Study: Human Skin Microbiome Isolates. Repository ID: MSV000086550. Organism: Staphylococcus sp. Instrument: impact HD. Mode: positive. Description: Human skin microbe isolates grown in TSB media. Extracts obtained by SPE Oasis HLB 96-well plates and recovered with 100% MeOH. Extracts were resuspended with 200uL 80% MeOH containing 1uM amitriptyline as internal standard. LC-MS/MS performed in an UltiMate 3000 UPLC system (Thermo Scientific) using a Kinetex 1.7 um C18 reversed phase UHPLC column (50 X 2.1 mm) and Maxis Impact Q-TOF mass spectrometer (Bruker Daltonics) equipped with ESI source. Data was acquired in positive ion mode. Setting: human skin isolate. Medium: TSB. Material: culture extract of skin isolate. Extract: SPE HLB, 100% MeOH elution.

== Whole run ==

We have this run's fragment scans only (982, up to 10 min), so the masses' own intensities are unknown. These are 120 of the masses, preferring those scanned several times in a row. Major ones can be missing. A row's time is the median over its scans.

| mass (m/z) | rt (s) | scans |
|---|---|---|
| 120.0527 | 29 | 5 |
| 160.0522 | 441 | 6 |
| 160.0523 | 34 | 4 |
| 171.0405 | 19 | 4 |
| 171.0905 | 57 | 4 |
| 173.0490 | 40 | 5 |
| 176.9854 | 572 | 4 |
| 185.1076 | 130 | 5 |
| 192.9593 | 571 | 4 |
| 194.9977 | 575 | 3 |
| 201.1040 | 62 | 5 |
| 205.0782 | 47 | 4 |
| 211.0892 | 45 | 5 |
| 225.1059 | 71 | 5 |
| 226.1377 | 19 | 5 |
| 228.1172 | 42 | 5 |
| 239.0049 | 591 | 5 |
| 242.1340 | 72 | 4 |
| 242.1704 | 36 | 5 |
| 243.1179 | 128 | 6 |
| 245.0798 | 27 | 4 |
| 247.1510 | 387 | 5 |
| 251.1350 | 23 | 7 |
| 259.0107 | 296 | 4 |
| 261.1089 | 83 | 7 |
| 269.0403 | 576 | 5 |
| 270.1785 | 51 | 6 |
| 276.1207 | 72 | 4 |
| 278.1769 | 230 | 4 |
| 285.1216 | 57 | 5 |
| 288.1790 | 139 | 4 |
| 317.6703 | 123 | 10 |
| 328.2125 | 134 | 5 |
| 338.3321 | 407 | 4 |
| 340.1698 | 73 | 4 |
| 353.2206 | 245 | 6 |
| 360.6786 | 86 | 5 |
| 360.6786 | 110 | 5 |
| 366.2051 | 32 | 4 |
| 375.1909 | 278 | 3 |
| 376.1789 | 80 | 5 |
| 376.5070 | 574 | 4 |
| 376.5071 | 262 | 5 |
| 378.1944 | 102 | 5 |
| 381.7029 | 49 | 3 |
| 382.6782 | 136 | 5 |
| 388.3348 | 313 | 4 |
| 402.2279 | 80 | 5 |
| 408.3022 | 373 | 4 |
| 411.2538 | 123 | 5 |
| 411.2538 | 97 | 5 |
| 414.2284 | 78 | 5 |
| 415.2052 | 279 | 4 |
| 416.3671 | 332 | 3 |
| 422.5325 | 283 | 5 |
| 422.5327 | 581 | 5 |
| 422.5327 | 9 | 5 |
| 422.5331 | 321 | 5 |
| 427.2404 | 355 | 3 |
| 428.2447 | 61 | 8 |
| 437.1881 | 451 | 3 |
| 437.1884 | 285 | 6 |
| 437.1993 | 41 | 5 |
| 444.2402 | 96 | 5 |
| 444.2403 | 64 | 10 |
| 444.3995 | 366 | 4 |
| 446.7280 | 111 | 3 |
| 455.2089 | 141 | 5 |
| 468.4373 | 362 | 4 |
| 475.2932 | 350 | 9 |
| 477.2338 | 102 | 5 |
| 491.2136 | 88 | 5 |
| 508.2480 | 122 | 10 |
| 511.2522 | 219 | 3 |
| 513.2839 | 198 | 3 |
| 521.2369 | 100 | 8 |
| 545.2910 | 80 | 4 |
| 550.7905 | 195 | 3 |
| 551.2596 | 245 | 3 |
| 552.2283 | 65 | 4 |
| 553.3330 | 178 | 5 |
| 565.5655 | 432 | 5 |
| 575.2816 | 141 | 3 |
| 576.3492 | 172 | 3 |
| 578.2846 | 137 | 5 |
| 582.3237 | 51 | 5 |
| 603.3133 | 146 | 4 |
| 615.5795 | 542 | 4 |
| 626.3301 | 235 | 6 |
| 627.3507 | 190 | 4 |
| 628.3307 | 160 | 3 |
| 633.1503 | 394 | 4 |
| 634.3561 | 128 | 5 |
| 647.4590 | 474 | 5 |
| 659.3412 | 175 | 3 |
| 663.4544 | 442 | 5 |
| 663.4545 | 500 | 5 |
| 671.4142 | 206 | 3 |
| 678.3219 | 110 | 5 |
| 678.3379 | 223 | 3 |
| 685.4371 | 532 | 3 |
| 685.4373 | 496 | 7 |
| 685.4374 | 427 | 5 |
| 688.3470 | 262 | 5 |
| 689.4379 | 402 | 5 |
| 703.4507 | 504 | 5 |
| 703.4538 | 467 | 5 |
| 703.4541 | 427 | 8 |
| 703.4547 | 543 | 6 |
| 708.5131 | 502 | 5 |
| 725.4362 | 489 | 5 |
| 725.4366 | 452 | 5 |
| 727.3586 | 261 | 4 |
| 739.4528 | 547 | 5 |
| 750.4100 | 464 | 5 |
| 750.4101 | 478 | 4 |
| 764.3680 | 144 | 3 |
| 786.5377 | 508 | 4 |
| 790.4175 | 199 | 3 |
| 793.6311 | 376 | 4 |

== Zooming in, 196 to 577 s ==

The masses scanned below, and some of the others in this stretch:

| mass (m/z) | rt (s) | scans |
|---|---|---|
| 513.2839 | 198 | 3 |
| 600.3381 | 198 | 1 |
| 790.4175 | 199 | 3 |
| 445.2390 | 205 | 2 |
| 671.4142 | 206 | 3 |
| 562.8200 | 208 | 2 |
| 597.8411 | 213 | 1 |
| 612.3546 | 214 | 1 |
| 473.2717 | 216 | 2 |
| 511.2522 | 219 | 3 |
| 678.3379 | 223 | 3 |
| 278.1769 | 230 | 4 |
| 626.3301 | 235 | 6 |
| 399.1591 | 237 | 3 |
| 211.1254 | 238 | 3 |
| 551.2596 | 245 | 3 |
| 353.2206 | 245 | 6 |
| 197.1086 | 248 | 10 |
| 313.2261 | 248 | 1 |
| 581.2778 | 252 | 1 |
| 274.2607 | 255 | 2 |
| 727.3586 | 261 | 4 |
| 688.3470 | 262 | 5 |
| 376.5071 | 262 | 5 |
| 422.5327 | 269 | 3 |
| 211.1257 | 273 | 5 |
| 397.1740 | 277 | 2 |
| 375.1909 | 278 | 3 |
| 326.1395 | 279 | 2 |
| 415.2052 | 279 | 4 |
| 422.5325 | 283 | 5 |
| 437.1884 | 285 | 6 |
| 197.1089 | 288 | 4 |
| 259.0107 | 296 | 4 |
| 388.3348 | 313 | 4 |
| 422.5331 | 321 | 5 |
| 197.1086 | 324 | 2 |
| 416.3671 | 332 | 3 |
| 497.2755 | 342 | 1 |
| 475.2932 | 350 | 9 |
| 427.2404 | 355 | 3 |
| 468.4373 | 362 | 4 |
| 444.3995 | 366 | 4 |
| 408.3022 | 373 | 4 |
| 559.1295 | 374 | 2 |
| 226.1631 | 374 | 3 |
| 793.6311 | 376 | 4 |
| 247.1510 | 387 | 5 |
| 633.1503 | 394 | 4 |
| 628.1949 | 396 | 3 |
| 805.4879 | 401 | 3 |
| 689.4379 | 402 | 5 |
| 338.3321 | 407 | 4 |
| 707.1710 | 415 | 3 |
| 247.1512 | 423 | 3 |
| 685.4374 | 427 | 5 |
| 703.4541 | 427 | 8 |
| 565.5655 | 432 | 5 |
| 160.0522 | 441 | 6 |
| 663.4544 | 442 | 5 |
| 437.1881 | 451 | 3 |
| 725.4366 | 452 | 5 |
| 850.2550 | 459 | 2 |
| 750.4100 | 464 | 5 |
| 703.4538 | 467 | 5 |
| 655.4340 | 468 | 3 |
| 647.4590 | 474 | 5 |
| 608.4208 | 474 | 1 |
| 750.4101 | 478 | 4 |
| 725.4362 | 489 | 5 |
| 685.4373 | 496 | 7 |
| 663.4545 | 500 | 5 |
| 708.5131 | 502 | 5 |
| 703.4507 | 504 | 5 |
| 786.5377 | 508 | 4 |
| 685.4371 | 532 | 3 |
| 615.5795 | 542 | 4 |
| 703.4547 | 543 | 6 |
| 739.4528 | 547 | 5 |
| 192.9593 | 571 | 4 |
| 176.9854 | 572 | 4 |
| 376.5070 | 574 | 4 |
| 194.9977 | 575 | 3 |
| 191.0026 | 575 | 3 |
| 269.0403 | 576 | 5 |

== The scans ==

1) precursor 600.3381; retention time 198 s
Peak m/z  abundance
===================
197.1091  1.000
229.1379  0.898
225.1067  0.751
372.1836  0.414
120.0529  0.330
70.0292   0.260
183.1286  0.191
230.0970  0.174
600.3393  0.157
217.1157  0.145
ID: By mass alone: 70.0292 C3H4NO+.

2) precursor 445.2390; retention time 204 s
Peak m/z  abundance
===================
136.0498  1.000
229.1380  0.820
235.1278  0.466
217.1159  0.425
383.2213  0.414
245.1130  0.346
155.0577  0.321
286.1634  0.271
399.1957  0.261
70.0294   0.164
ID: Likely magnesium adduct ion: MgC17H38N2O8Na+. Estimated probability 0.53.

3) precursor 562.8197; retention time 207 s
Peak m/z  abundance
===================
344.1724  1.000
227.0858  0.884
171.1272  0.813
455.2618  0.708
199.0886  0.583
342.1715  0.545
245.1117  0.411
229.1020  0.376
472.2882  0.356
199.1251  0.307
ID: Unknown.

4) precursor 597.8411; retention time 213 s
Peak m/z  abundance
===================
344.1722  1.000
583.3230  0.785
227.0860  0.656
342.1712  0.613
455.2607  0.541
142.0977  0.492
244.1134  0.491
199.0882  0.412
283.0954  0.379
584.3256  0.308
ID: By mass alone: 142.0977 C6H12N3O+.

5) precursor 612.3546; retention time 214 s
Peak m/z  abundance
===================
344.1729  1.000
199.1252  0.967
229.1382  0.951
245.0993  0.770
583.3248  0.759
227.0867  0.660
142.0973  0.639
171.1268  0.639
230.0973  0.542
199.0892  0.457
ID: By mass alone: 142.0973 C6H12N3O+.

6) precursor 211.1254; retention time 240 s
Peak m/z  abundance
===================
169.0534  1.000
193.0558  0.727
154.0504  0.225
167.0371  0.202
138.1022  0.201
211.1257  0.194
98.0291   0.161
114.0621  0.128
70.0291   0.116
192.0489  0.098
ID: Unknown.

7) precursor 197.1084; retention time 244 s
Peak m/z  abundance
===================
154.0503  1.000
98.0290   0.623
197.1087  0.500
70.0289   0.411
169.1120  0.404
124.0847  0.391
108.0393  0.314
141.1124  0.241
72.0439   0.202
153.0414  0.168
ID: Losses from the precursor: CO to 169.1120.

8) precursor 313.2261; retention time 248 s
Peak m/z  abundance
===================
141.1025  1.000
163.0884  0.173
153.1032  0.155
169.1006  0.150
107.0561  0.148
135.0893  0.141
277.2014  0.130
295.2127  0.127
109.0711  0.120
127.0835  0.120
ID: By mass alone: 169.1006 C13H13+, 141.1025 C7H13N2O+.

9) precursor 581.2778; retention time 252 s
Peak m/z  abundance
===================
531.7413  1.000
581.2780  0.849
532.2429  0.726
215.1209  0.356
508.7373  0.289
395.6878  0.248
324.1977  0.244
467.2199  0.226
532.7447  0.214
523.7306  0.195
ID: Unassigned.

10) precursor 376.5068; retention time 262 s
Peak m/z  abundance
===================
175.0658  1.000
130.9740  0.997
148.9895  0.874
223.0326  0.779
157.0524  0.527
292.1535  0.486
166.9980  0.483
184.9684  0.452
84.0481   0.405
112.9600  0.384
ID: Likely inorganic or metal-containing ion. This scan alone may not settle the call. Estimated probability 0.78.

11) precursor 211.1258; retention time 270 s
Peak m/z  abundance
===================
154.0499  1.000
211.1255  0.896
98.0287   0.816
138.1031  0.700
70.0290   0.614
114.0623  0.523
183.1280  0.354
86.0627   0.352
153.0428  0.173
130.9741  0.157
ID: Unassigned.

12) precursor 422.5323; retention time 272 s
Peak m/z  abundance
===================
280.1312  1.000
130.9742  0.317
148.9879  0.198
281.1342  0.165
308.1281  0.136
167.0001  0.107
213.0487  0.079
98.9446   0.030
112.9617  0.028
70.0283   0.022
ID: Likely inorganic or metal-containing ion. This scan alone may not settle the call. Estimated probability 0.78.

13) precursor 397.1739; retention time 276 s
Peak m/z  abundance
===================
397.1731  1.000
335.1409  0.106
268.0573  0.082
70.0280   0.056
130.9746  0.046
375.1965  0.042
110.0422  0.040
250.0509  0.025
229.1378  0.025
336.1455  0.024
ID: Tentative composition C20H26N2NaO5+. This scan alone may not settle the call.

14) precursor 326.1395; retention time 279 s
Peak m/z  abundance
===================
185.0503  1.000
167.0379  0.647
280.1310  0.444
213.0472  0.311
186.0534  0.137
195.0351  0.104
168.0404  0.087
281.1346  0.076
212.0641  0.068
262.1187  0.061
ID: Tentative composition C19H20NO4+. Much of the strong signal is not assigned to this ion.

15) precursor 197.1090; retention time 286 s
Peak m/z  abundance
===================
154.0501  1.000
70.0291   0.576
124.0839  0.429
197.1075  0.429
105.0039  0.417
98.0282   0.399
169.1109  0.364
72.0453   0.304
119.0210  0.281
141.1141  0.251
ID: No annotation.

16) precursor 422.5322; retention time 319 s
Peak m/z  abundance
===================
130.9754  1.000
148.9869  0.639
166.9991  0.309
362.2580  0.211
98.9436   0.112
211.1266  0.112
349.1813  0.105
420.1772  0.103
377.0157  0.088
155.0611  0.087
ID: Likely inorganic or metal-containing ion. This scan alone may not settle the call. Estimated probability 0.78.

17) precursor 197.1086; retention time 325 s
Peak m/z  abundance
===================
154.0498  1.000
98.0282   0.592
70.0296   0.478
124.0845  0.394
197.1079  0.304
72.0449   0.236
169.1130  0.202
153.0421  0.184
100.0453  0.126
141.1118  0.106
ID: Losses from the precursor: CO to 169.1130.

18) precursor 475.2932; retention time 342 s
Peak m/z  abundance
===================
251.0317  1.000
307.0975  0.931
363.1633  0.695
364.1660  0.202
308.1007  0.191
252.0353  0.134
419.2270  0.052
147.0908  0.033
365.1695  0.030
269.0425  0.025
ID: Tentative composition C26H35N8O+. This ion alone may not settle the call. Much of the strong signal is not assigned to this ion.

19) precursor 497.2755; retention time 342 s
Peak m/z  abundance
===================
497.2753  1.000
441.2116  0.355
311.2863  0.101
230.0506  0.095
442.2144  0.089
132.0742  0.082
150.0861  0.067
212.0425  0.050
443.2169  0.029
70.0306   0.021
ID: Tentative composition C26H34N8NaO+. This scan alone may not settle the call.

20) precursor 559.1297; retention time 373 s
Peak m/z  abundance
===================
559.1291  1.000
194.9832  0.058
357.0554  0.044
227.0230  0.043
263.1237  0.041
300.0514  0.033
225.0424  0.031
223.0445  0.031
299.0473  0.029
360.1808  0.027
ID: Tentative composition C26H25ClN6NaO3S+. This scan alone may not settle the call. Estimated probability 0.69.
Possible structures for C26H25ClN6O3S [M+Na]+ (probability): N#CCCN(C1CCCC1)S(=O)(=O)c1ccc(Nc2ncc3c(n2)-c2ccc(Cl)cc2NC(=O)C3)cc1 (0.08); [C-]#[N+]CCN(C1CCCC1)S(=O)(=O)c1ccc(Nc2ncc3c(n2)-c2ccc(Cl)cc2NC(=O)C3)cc1 (0.03); none of these (0.89)
Peak assignments: 194.9832 = C5H4N2NaO3S+; 559.1291 = C26H25ClN6NaO3S+ (precursor)

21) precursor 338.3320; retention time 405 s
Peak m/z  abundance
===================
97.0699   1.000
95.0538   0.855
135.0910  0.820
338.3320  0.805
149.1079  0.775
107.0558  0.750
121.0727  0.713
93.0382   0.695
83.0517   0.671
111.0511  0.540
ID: No annotation.

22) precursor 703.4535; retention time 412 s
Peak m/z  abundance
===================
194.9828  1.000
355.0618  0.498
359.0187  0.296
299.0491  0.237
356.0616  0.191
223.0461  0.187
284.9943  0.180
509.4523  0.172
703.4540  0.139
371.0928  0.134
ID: Tentative composition C35H69NaO10P+. This ion alone may not settle the call.

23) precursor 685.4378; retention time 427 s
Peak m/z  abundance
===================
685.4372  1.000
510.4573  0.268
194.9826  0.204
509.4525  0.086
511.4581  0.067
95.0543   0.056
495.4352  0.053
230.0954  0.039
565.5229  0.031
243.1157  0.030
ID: Tentative composition C37H67O7P2+. This scan alone may not settle the call. Estimated probability 0.84.
Peak assignments: 194.9826 = CH9O7P2+; 685.4372 = C37H67O7P2+ (precursor)

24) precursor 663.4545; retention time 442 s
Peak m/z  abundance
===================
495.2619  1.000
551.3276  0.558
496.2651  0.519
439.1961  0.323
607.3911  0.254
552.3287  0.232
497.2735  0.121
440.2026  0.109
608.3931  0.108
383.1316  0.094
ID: Composition C42H64O4P+; not identified further. This scan alone may not settle the call.

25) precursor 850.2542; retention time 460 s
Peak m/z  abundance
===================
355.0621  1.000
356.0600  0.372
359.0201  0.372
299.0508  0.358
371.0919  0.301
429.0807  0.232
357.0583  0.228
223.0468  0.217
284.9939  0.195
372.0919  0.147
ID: Tentative composition C42H44NO18+. This ion alone may not settle the call. Estimated probability 0.75.
Peak assignments: 223.0468 = C10H9NO5+•; 356.0600 = C14H14NO10+; 371.0919 = C23H15O5+; 372.0919 = C15H18NO10+; 429.0807 = C21H17O10+

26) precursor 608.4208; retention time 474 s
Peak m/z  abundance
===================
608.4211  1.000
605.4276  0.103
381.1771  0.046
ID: Tentative composition C31H64NO6P2+. This scan alone may not settle the call.

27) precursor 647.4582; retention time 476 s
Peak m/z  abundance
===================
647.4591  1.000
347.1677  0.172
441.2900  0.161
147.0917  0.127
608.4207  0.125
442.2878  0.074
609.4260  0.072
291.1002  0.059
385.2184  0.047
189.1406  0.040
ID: By mass alone: 147.0917 C9H11N2+.

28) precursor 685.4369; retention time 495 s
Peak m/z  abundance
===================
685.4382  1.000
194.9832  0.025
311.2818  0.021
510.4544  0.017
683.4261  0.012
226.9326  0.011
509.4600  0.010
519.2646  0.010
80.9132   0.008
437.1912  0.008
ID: Composition C42H63NaO4P+; not identified further. This ion alone may not settle the call.

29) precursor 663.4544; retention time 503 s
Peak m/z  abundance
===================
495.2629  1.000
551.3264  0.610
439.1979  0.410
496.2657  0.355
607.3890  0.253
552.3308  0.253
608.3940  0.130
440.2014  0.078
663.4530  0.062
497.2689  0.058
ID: Composition C42H64O4P+; not identified further. This scan alone may not settle the call.

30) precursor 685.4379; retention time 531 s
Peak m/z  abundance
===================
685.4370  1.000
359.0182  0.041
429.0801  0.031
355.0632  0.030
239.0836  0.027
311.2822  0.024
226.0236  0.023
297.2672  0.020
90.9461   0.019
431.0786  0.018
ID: Tentative composition C42H63NaO4P+. This ion alone may not settle the call.

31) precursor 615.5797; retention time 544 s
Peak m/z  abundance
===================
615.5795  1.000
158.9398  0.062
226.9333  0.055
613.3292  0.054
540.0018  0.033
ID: Likely inorganic or metal-containing ion. This scan alone may not settle the call. Estimated probability 0.78.

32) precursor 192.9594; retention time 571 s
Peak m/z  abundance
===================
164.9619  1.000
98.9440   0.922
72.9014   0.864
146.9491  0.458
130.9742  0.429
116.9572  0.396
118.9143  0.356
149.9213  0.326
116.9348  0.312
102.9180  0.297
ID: Likely inorganic or metal-containing ion. Estimated probability 0.80.

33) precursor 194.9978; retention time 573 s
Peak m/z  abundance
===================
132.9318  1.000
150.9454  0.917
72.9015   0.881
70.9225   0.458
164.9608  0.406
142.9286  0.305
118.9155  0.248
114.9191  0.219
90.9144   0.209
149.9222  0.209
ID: Likely inorganic or metal-containing ion. Estimated probability 0.80.

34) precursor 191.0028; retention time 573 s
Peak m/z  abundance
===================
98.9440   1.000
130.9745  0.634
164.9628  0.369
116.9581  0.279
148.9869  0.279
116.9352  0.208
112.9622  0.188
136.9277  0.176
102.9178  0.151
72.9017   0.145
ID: Likely inorganic or metal-containing ion. Estimated probability 0.80.

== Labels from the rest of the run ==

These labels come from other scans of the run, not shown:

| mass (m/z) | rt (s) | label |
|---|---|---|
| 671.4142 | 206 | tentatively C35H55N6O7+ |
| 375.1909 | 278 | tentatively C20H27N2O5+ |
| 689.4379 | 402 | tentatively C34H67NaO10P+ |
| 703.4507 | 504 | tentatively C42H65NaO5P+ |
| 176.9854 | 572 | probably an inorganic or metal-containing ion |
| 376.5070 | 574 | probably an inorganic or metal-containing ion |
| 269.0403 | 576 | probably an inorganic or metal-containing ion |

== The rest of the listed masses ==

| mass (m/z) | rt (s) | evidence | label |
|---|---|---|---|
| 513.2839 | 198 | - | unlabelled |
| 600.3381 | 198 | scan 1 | unlabelled |
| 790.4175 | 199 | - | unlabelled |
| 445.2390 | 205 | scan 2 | probably a magnesium adduct ion |
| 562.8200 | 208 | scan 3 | unlabelled |
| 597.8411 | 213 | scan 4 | unlabelled |
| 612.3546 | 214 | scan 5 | unlabelled |
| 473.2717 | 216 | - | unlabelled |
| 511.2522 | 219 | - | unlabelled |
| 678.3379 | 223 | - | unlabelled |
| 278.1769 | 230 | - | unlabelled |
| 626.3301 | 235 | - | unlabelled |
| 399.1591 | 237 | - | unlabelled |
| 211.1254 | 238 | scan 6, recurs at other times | unlabelled (perhaps background, or a peak's tail) |
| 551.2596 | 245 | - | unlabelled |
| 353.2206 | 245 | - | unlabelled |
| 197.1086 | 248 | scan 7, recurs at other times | unlabelled (perhaps background, or a peak's tail) |
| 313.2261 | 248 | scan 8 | unlabelled |
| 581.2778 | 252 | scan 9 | unlabelled |
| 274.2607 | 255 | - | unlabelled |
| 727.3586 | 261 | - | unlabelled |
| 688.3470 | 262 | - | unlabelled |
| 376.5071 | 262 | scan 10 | probably an inorganic or metal-containing ion |
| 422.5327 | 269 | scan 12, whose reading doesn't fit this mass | unlabelled |
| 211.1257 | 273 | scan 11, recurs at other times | unlabelled (perhaps background, or a peak's tail) |
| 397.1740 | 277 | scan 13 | tentatively C20H26N2NaO5+ |
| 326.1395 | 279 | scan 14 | tentatively C19H20NO4+ (the spectrum may be mixed) |
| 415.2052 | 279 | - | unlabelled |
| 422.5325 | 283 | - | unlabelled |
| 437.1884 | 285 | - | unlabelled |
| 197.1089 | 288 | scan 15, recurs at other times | unlabelled (perhaps background, or a peak's tail) |
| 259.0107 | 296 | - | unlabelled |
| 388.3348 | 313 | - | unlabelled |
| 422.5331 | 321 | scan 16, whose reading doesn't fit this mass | unlabelled |
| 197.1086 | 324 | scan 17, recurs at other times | unlabelled (perhaps background, or a peak's tail) |
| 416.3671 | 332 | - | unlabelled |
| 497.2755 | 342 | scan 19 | tentatively C26H34N8NaO+ |
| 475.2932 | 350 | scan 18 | tentatively C26H35N8O+ (the spectrum may be mixed) |
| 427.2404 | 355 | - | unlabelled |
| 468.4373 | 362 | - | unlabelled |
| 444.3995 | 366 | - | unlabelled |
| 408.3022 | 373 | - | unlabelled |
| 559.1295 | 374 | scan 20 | tentatively C26H25ClN6NaO3S+ |
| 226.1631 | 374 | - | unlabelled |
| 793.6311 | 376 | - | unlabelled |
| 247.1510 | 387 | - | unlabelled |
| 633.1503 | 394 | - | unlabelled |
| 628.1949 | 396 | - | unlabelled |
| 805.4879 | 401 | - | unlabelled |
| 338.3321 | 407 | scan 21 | unlabelled |
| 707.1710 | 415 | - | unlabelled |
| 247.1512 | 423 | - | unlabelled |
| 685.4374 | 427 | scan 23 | tentatively C37H67O7P2+ |
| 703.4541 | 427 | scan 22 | tentatively C35H69NaO10P+ |
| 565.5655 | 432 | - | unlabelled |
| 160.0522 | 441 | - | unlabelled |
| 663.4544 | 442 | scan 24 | probably C42H64O4P+ |
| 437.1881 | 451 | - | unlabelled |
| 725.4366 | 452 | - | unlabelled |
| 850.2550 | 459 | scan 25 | tentatively C42H44NO18+ |
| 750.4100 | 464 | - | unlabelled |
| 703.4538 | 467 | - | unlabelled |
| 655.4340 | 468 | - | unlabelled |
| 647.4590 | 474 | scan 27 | unlabelled |
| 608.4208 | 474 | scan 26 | tentatively C31H64NO6P2+ |
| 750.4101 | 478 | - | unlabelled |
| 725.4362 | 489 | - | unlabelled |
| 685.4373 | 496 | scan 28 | probably C42H63NaO4P+ |
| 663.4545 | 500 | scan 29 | probably C42H64O4P+ |
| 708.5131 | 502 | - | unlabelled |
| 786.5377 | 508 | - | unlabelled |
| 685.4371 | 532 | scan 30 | tentatively C42H63NaO4P+ |
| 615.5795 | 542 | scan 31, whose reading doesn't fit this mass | unlabelled |
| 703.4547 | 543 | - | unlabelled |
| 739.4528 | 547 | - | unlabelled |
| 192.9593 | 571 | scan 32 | probably an inorganic or metal-containing ion |
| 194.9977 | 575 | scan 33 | probably an inorganic or metal-containing ion |
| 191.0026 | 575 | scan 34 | probably an inorganic or metal-containing ion |